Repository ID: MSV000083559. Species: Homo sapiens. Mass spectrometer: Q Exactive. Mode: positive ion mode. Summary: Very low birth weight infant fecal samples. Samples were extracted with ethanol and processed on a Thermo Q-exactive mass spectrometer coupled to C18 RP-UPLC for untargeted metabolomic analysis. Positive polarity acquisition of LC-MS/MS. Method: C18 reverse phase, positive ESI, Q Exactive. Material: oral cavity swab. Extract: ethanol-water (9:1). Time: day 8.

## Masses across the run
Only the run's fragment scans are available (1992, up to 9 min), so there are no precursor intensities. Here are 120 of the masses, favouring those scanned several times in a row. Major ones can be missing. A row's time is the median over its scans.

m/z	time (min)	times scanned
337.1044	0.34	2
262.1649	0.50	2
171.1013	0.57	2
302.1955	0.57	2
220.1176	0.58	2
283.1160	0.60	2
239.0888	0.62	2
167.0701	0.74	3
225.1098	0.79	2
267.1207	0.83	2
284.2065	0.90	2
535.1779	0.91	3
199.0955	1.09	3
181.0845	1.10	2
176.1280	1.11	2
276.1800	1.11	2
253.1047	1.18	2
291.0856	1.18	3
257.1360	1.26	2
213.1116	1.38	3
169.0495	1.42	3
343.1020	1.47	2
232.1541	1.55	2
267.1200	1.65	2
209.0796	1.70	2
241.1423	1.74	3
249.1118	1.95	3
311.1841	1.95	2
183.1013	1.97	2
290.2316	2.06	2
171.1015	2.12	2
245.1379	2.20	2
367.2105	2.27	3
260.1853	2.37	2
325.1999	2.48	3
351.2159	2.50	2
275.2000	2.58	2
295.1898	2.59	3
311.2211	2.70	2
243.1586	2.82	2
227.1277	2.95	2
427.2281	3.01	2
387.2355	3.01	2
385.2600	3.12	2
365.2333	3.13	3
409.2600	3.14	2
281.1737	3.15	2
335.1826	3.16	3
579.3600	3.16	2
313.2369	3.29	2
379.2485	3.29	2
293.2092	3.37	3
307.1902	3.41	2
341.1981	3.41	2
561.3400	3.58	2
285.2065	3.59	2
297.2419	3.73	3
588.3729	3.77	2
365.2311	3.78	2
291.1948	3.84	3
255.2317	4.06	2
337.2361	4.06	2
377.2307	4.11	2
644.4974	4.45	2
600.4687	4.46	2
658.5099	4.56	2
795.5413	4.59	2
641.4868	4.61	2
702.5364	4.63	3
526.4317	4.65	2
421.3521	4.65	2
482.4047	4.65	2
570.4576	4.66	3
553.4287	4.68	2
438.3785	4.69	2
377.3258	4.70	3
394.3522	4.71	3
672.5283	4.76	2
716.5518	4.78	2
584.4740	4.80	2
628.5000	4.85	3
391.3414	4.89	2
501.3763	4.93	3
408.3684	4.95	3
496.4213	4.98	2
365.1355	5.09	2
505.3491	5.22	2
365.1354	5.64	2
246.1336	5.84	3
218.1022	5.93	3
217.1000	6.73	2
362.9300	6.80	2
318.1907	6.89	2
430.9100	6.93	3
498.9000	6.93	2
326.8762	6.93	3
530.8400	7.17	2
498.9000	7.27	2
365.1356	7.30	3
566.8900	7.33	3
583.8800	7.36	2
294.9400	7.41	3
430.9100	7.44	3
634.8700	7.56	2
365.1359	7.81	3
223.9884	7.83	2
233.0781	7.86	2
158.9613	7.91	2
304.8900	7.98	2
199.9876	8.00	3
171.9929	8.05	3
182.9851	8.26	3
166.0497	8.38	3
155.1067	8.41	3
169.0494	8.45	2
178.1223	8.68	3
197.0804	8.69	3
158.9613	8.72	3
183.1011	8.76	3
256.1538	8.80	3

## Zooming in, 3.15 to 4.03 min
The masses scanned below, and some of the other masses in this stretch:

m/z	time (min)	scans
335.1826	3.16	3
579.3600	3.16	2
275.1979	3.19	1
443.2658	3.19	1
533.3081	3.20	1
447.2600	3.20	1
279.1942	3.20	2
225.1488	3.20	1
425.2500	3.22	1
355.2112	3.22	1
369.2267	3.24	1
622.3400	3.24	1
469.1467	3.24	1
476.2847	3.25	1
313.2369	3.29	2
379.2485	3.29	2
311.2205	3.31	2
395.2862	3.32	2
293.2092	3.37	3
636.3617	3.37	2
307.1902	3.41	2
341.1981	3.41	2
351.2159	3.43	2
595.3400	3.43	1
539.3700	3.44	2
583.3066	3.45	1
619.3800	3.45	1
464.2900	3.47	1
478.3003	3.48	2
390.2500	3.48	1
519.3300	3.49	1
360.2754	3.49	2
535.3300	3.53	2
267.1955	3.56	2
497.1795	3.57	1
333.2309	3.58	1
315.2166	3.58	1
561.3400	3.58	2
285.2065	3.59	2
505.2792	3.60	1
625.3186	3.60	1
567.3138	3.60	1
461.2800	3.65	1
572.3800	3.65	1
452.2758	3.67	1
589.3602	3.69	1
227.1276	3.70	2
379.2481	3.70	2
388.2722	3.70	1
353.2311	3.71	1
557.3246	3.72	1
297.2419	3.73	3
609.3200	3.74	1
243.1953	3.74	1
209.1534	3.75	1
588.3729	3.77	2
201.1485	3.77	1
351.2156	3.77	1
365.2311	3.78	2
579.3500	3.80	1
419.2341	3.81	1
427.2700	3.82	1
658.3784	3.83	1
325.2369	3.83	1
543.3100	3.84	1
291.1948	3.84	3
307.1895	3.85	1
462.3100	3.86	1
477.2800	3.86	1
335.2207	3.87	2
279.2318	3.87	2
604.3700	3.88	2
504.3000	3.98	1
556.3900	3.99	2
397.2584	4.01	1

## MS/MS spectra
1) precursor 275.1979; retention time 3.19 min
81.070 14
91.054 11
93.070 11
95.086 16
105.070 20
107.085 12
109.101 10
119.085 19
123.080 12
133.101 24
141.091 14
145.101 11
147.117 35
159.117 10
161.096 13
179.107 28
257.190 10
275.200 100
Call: Low-mass fragments fit 109.101 C8H13+, 107.085 C8H11+, 95.086 C7H11+, 93.070 C7H9+, 81.070 C6H9+.

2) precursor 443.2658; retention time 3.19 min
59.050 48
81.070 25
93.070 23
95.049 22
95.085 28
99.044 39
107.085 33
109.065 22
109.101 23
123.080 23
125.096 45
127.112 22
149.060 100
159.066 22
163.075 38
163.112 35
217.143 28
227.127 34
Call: Tentative composition C23H39O8+. Another ion of the same compound would help confirm this.
Fragment ions: 227.127 = C12H19O4+ | 217.143 = C11H21O4+ | 163.112 = C11H15O+ | 163.075 = C10H11O2+ | 159.066 = C7H11O4+ | 149.060 = C9H9O2+ | 127.112 = C8H15O+ | 109.101 = C8H13+ | 109.065 = C7H9O+ | 107.085 = C8H11+ | 99.044 = C5H7O2+ | 95.085 = C7H11+ | 95.049 = C6H7O+ | 93.070 = C7H9+ | 81.070 = C6H9+ | 59.050 = C3H7O+

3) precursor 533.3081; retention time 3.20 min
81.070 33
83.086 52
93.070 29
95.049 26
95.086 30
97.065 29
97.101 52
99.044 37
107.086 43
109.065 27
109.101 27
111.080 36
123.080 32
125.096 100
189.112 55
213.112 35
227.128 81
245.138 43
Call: Low-mass fragments fit 109.101 C8H13+, 107.086 C8H11+, 97.101 C7H13+, 95.086 C7H11+, 93.070 C7H9+, 83.086 C6H11+, 81.070 C6H9+. Formula candidates: C30H45O8+, score 0.21.

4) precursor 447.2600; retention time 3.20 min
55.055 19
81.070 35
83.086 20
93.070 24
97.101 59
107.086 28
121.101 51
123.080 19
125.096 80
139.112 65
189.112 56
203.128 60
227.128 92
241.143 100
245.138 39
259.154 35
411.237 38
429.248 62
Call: Tentative composition C22H39O9+.
Fragment ions: 429.248 = C22H37O8+ loss of H2O | 411.237 = C22H35O7+ loss of 2 H2O | 259.154 = C13H23O5+ | 245.138 = C12H21O5+ | 241.143 = C13H21O4+ | 227.128 = C12H19O4+ | 203.128 = C10H19O4+ | 189.112 = C9H17O4+ | 139.112 = C9H15O+ | 107.086 = C8H11+ | 97.101 = C7H13+ | 93.070 = C7H9+ | 83.086 = C6H11+ | 81.070 = C6H9+ | 55.055 = C4H7+

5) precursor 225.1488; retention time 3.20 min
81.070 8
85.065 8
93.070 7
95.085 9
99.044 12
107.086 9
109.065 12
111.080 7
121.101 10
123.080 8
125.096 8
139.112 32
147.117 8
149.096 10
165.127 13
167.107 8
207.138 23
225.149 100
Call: Level 3: related to the [M+H-H2O]+ ion of 2-(6-hydroxy-6-methyloctyl)-2H-furan-5-one, CCC(C)(O)CCCCCC1C=CC(=O)O1, with +O (+15.9949 Da). That gives C13H21O3+. Treat the relationship as a lead only.
Fragment ions: 225.149 = C13H21O3+ precursor | 207.138 = C13H19O2+ loss of H2O | 167.107 = C10H15O2+ loss of C3H6O | 165.127 = C11H17O+ loss of C2H4O2 | 147.117 = C11H15+ loss of C2H6O3 | 139.112 = C9H15O+ loss of C4H6O2 | 111.080 = C7H11O+ | 109.065 = C7H9O+ | 107.086 = C8H11+ | 99.044 = C5H7O2+ | 95.085 = C7H11+ | 93.070 = C7H9+ | 85.065 = C5H9O+ | 81.070 = C6H9+

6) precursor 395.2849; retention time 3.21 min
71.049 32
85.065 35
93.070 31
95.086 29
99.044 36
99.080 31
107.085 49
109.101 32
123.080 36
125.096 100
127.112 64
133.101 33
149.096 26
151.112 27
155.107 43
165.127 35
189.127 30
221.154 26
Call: Low-mass fragments fit 109.101 C8H13+, 107.085 C8H11+, 95.086 C7H11+, 93.070 C7H9+, 71.049 C4H7O+.

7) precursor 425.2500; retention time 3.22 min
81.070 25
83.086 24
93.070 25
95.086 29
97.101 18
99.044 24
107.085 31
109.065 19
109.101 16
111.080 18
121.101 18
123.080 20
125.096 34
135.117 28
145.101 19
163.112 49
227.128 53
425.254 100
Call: Ion C21H38NaO7+, likely [M+Na]+ of C21H38O7; structure open. This scan alone may not settle the call.
Fragment ions: 425.254 = C21H38NaO7+ precursor | 227.128 = C12H19O4+ | 163.112 = C11H15O+ | 145.101 = C11H13+ | 135.117 = C10H15+ | 111.080 = C7H11O+ | 109.101 = C8H13+ | 109.065 = C7H9O+ | 107.085 = C8H11+ | 99.044 = C5H7O2+ | 97.101 = C7H13+ | 95.086 = C7H11+ | 93.070 = C7H9+ | 83.086 = C6H11+ | 81.070 = C6H9+

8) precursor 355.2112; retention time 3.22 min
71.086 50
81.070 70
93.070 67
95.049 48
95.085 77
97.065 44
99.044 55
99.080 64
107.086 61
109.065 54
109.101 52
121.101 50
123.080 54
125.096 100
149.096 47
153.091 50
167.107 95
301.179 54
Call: Ion C19H31O6+, likely [M+H]+ of C19H30O6; structure open.
Fragment ions: 301.179 = C19H25O3+ loss of 3 H2O | 167.107 = C10H15O2+ | 153.091 = C9H13O2+ | 109.101 = C8H13+ | 109.065 = C7H9O+ | 107.086 = C8H11+ | 99.080 = C6H11O+ | 99.044 = C5H7O2+ | 97.065 = C6H9O+ | 95.085 = C7H11+ | 95.049 = C6H7O+ | 93.070 = C7H9+ | 81.070 = C6H9+ | 71.086 = C5H11+

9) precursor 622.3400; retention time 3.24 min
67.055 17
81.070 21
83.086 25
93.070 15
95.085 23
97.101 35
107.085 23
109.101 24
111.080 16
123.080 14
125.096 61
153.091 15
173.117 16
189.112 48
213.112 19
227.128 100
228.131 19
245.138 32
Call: Low-mass fragments fit 109.101 C8H13+, 107.085 C8H11+, 97.101 C7H13+, 95.085 C7H11+, 93.070 C7H9+, 83.086 C6H11+, 81.070 C6H9+, 67.055 C5H7+.

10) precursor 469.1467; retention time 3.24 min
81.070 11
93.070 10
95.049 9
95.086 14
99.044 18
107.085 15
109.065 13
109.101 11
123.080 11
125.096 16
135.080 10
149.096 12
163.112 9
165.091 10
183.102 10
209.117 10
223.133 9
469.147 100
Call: Ion C23H26NaO9+, likely [M+Na]+ of C23H26O9; structure open. Another ion of the same compound would help confirm this.
Fragment ions: 469.147 = C23H26NaO9+ precursor | 223.133 = C13H19O3+ | 209.117 = C12H17O3+ | 183.102 = C10H15O3+ | 165.091 = C10H13O2+ | 163.112 = C11H15O+ | 109.101 = C8H13+ | 109.065 = C7H9O+ | 107.085 = C8H11+ | 99.044 = C5H7O2+ | 95.086 = C7H11+ | 95.049 = C6H7O+ | 93.070 = C7H9+ | 81.070 = C6H9+

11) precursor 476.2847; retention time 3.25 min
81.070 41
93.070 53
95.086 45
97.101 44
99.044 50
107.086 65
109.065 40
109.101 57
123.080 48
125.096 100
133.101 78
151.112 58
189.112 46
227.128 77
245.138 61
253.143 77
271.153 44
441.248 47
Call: Ion C23H42NO9+, likely [M+NH4]+ of C23H38O9; structure open.
Fragment ions: 441.248 = C23H37O8+ loss of H2O + NH3 | 271.153 = C14H23O5+ | 253.143 = C14H21O4+ | 245.138 = C12H21O5+ | 227.128 = C12H19O4+ | 189.112 = C9H17O4+ | 151.112 = C10H15O+ | 109.101 = C8H13+ | 109.065 = C7H9O+ | 107.086 = C8H11+ | 99.044 = C5H7O2+ | 97.101 = C7H13+ | 95.086 = C7H11+ | 93.070 = C7H9+ | 81.070 = C6H9+

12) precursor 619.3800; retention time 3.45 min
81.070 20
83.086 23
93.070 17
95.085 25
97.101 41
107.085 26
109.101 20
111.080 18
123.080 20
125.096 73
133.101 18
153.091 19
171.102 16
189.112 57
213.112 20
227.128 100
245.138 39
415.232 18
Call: The ion is C30H55N2O11+. Another ion of the same compound would help confirm this.
Fragment ions: 415.232 = C21H35O8+ | 245.138 = C12H21O5+ | 227.128 = C12H19O4+ | 213.112 = C11H17O4+ | 189.112 = C9H17O4+ | 171.102 = C9H15O3+ | 153.091 = C9H13O2+ | 111.080 = C7H11O+ | 109.101 = C8H13+ | 107.085 = C8H11+ | 97.101 = C7H13+ | 95.085 = C7H11+ | 93.070 = C7H9+ | 83.086 = C6H11+ | 81.070 = C6H9+

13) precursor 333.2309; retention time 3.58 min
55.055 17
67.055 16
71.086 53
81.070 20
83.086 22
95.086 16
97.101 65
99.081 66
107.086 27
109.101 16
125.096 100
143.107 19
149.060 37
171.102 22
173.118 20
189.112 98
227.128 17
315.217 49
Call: Low-mass fragments fit 109.101 C8H13+, 107.086 C8H11+, 97.101 C7H13+, 95.086 C7H11+, 83.086 C6H11+, 81.070 C6H9+, 71.086 C5H11+, 67.055 C5H7+, 55.055 C4H7+.

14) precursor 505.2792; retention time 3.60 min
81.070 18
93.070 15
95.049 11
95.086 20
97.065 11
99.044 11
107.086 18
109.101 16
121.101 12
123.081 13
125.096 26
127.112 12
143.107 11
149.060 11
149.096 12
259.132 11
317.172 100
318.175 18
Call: Ion C26H42NaO8+, likely [M+Na]+ of C26H42O8; structure open.
Fragment ions: 317.172 = C17H26NaO4+ | 259.132 = C16H19O3+ | 149.060 = C9H9O2+ | 143.107 = C8H15O2+ | 127.112 = C8H15O+ | 109.101 = C8H13+ | 107.086 = C8H11+ | 99.044 = C5H7O2+ | 97.065 = C6H9O+ | 95.086 = C7H11+ | 95.049 = C6H7O+ | 93.070 = C7H9+ | 81.070 = C6H9+

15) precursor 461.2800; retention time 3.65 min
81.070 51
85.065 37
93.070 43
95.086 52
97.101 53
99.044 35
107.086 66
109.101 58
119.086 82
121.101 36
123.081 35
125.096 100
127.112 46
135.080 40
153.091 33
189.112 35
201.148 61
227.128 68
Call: Low-mass fragments fit 119.086 C9H11+, 109.101 C8H13+, 107.086 C8H11+, 97.101 C7H13+, 95.086 C7H11+, 93.070 C7H9+, 81.070 C6H9+. Formula candidates: C27H42O4P+, score 0.09.

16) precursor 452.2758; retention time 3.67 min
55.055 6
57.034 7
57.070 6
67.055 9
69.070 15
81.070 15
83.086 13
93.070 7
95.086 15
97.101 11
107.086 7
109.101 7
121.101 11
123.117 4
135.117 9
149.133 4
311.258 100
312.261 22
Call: Fragments are those of a lysophosphatidylethanolamine. Mass fits LPE 16:1, C21H42NO7P, as [M+H]+.
Fragment ions: 311.258 = C19H35O3+ | 149.133 = C11H17+ | 135.117 = C10H15+ | 123.117 = C9H15+ | 109.101 = C8H13+ | 107.086 = C8H11+ | 97.101 = C7H13+ | 95.086 = C7H11+ | 93.070 = C7H9+ | 83.086 = C6H11+ | 81.070 = C6H9+ | 69.070 = C5H9+ | 67.055 = C5H7+ | 57.070 = C4H9+ | 57.034 = C3H5O+ | 55.055 = C4H7+

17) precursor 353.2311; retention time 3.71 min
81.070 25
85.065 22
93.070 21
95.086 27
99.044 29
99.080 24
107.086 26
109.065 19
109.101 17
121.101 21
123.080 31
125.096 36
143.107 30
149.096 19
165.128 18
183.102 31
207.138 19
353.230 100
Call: The ion is C20H33O5+.
Fragment ions: 353.230 = C20H33O5+ precursor | 207.138 = C13H19O2+ | 183.102 = C10H15O3+ | 165.128 = C11H17O+ | 143.107 = C8H15O2+ | 109.101 = C8H13+ | 109.065 = C7H9O+ | 107.086 = C8H11+ | 99.080 = C6H11O+ | 99.044 = C5H7O2+ | 95.086 = C7H11+ | 93.070 = C7H9+ | 85.065 = C5H9O+ | 81.070 = C6H9+

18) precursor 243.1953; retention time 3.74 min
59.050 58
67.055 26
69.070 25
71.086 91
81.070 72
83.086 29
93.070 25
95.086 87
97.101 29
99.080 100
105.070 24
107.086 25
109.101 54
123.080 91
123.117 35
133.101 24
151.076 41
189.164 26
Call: Ion C14H27O3+, likely [M+H]+ of C14H26O3; structure open.
Fragment ions: 189.164 = C14H21+ loss of 3 H2O | 123.117 = C9H15+ | 109.101 = C8H13+ | 107.086 = C8H11+ | 105.070 = C8H9+ | 99.080 = C6H11O+ | 97.101 = C7H13+ | 95.086 = C7H11+ | 93.070 = C7H9+ | 83.086 = C6H11+ | 81.070 = C6H9+ | 71.086 = C5H11+ | 69.070 = C5H9+ | 67.055 = C5H7+ | 59.050 = C3H7O+
Candidates for C14H26O3 [M+H]+, with the chance of each: 9-oxotetradecanoic acid, CCCCCC(=O)CCCCCCCC(=O)O (0.41) | not listed (0.59)

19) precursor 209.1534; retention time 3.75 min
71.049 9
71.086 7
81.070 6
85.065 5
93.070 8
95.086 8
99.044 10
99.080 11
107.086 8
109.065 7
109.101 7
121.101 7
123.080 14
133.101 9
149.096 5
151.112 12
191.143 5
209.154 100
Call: The ion is C13H21O2+.
Fragment ions: 209.154 = C13H21O2+ precursor | 191.143 = C13H19O+ loss of H2O | 151.112 = C10H15O+ loss of C3H6O | 109.101 = C8H13+ | 109.065 = C7H9O+ | 107.086 = C8H11+ | 99.080 = C6H11O+ | 99.044 = C5H7O2+ | 95.086 = C7H11+ | 93.070 = C7H9+ | 85.065 = C5H9O+ | 81.070 = C6H9+ | 71.086 = C5H11+ | 71.049 = C4H7O+

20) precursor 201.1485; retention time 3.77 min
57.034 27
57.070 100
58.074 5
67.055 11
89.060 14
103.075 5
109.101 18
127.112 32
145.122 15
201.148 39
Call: The ion is C11H21O3+.
Fragment ions: 201.148 = C11H21O3+ precursor | 145.122 = C8H17O2+ loss of C3H4O | 127.112 = C8H15O+ loss of C3H6O2 | 109.101 = C8H13+ loss of C3H8O3 | 103.075 = C5H11O2+ loss of C6H10O | 67.055 = C5H7+ | 57.070 = C4H9+ | 57.034 = C3H5O+

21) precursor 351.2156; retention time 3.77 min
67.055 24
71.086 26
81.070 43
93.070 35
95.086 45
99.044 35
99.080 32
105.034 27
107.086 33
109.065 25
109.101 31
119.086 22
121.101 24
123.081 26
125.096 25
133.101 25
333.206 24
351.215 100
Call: Ion C20H31O5+, likely [M+H]+ of C20H30O5; structure open.
Fragment ions: 351.215 = C20H31O5+ precursor | 333.206 = C20H29O4+ loss of H2O | 119.086 = C9H11+ | 109.101 = C8H13+ | 109.065 = C7H9O+ | 107.086 = C8H11+ | 105.034 = C7H5O+ | 99.080 = C6H11O+ | 99.044 = C5H7O2+ | 95.086 = C7H11+ | 93.070 = C7H9+ | 81.070 = C6H9+ | 71.086 = C5H11+ | 67.055 = C5H7+

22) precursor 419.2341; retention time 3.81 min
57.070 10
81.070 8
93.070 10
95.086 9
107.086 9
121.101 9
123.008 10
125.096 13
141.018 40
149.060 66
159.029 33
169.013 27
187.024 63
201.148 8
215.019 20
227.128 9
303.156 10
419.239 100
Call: Low-mass fragments fit 107.086 C8H11+, 95.086 C7H11+, 93.070 C7H9+, 81.070 C6H9+, 57.070 C4H9+.

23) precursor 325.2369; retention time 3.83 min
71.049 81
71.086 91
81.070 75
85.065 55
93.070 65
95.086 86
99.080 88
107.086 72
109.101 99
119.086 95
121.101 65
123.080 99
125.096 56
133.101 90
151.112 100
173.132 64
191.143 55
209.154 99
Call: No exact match. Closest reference: FA 18:3;O ([M+H]+ 295.2268), shifted by +30.0106 (+CH2O). So [M+H]+ of C19H32O4. The link is tentative.
Fragment ions: 209.154 = C13H21O2+ | 191.143 = C13H19O+ | 151.112 = C10H15O+ | 119.086 = C9H11+ | 109.101 = C8H13+ | 107.086 = C8H11+ | 99.080 = C6H11O+ | 95.086 = C7H11+ | 93.070 = C7H9+ | 85.065 = C5H9O+ | 81.070 = C6H9+ | 71.086 = C5H11+ | 71.049 = C4H7O+

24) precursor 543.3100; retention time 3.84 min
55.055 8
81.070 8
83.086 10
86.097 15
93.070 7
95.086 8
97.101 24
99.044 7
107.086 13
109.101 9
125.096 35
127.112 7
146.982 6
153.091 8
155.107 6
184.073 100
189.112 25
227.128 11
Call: Formula candidates: C27H47N2O7S+, score 0.56. Under C27H47N2O7S+: assigned product ions: 227.128 C12H19O4+, 189.112 C9H17O4+, 155.107 C9H15O2+, 153.091 C9H13O2+, 127.112 C8H15O+, 109.101 C8H13+, 107.086 C8H11+, 99.044 C5H7O2+, 97.101 C7H13+, 95.086 C7H11+, 93.070 C7H9+, 86.097 C5H12N+, 83.086 C6H11+, 81.070 C6H9+, 55.055 C4H7+.

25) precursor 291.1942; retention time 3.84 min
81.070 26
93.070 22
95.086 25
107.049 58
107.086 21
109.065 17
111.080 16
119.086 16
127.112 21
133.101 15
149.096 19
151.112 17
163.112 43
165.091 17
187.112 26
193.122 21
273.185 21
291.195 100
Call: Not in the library, but it fragments like FA 18:4 offset by +13.9793 = +O -H2. Formula C18H26O3, [M+H]+. The scaffold is a hypothesis.
Fragment ions: 291.195 = C18H27O3+ precursor | 273.185 = C18H25O2+ loss of H2O | 193.122 = C12H17O2+ loss of C6H10O | 165.091 = C10H13O2+ | 163.112 = C11H15O+ | 151.112 = C10H15O+ | 119.086 = C9H11+ | 111.080 = C7H11O+ | 109.065 = C7H9O+ | 107.086 = C8H11+ | 107.049 = C7H7O+ | 95.086 = C7H11+ | 93.070 = C7H9+ | 81.070 = C6H9+

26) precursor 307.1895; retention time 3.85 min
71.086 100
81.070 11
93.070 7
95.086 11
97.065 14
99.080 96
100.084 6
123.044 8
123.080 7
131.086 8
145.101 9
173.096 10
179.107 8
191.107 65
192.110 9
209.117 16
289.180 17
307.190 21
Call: The ion is C18H27O4+.
Fragment ions: 307.190 = C18H27O4+ precursor | 289.180 = C18H25O3+ loss of H2O | 209.117 = C12H17O3+ loss of C6H10O | 191.107 = C12H15O2+ | 179.107 = C11H15O2+ | 173.096 = C12H13O+ | 145.101 = C11H13+ | 131.086 = C10H11+ | 123.044 = C7H7O2+ | 99.080 = C6H11O+ | 97.065 = C6H9O+ | 95.086 = C7H11+ | 93.070 = C7H9+ | 81.070 = C6H9+ | 71.086 = C5H11+

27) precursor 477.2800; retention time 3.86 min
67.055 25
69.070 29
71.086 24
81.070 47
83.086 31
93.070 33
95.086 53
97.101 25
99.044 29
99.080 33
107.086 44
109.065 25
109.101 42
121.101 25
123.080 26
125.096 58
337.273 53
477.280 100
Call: Low-mass fragments fit 109.101 C8H13+, 107.086 C8H11+, 97.101 C7H13+, 95.086 C7H11+, 93.070 C7H9+, 83.086 C6H11+, 81.070 C6H9+, 71.086 C5H11+, 69.070 C5H9+, 67.055 C5H7+. Formula candidates: C22H41N2O9+, score 0.16.

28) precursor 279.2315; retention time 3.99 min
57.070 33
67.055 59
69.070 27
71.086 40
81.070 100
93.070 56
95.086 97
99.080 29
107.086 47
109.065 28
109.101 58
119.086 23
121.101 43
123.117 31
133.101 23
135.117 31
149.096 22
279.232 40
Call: The ion is C18H31O2+. Likely class: Fatty Acyls.
Fragment ions: 279.232 = C18H31O2+ precursor | 135.117 = C10H15+ | 123.117 = C9H15+ | 119.086 = C9H11+ | 109.101 = C8H13+ | 109.065 = C7H9O+ | 107.086 = C8H11+ | 99.080 = C6H11O+ | 95.086 = C7H11+ | 93.070 = C7H9+ | 81.070 = C6H9+ | 71.086 = C5H11+ | 69.070 = C5H9+ | 67.055 = C5H7+ | 57.070 = C4H9+

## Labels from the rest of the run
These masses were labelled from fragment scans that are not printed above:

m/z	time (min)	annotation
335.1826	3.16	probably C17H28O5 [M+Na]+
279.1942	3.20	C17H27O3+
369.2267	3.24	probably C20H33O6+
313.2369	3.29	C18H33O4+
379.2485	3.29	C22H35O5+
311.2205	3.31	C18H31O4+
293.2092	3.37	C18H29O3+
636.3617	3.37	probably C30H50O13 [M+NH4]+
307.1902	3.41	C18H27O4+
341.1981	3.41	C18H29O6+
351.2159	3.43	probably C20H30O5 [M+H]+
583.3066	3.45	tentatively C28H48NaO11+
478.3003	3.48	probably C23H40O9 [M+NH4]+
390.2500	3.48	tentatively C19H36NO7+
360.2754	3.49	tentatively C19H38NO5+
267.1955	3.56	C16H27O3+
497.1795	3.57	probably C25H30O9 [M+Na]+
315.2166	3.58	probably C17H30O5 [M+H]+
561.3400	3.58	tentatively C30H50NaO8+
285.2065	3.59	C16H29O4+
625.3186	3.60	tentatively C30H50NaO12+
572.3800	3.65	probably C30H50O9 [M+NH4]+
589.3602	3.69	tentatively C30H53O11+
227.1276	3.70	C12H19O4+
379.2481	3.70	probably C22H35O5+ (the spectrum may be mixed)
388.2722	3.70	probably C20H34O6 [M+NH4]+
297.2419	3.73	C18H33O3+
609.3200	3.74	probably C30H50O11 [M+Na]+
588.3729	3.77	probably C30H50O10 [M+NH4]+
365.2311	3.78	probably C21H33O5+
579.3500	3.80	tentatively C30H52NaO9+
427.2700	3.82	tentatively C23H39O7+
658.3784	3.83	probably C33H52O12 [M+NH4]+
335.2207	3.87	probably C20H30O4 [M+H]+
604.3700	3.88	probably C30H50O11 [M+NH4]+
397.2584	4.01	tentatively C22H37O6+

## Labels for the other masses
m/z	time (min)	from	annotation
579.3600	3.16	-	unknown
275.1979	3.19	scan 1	unknown
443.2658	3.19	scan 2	tentatively C23H39O8+
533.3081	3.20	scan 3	unknown
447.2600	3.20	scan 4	tentatively C22H39O9+
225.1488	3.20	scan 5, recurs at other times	C13H21O3+ (perhaps background, or a peak's tail)
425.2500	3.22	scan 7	probably C21H38O7 [M+Na]+
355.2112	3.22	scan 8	probably C19H30O6 [M+H]+
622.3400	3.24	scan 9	unknown
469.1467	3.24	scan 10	probably C23H26O9 [M+Na]+
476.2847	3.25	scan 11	probably C23H38O9 [M+NH4]+
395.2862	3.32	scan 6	unknown
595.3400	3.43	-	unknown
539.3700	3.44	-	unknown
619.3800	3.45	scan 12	probably C30H55N2O11+
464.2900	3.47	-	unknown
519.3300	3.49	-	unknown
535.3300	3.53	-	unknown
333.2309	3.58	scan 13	unknown
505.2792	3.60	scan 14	probably C26H42O8 [M+Na]+
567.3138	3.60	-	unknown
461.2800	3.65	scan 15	unknown
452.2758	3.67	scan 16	LPE 16:1, C21H42NO7P [M+H]+
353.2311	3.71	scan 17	C20H33O5+
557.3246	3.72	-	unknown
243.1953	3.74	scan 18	probably C14H26O3 [M+H]+
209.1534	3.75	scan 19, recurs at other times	C13H21O2+ (perhaps background, or a peak's tail)
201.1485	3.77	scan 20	C11H21O3+
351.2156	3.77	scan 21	probably C20H30O5 [M+H]+
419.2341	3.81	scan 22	unknown
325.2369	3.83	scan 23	probably C19H32O4 [M+H]+
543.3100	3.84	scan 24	unknown
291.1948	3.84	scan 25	probably C18H26O3 [M+H]+
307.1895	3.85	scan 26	C18H27O4+
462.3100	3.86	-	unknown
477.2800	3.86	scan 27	unknown
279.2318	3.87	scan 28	C18H31O2+
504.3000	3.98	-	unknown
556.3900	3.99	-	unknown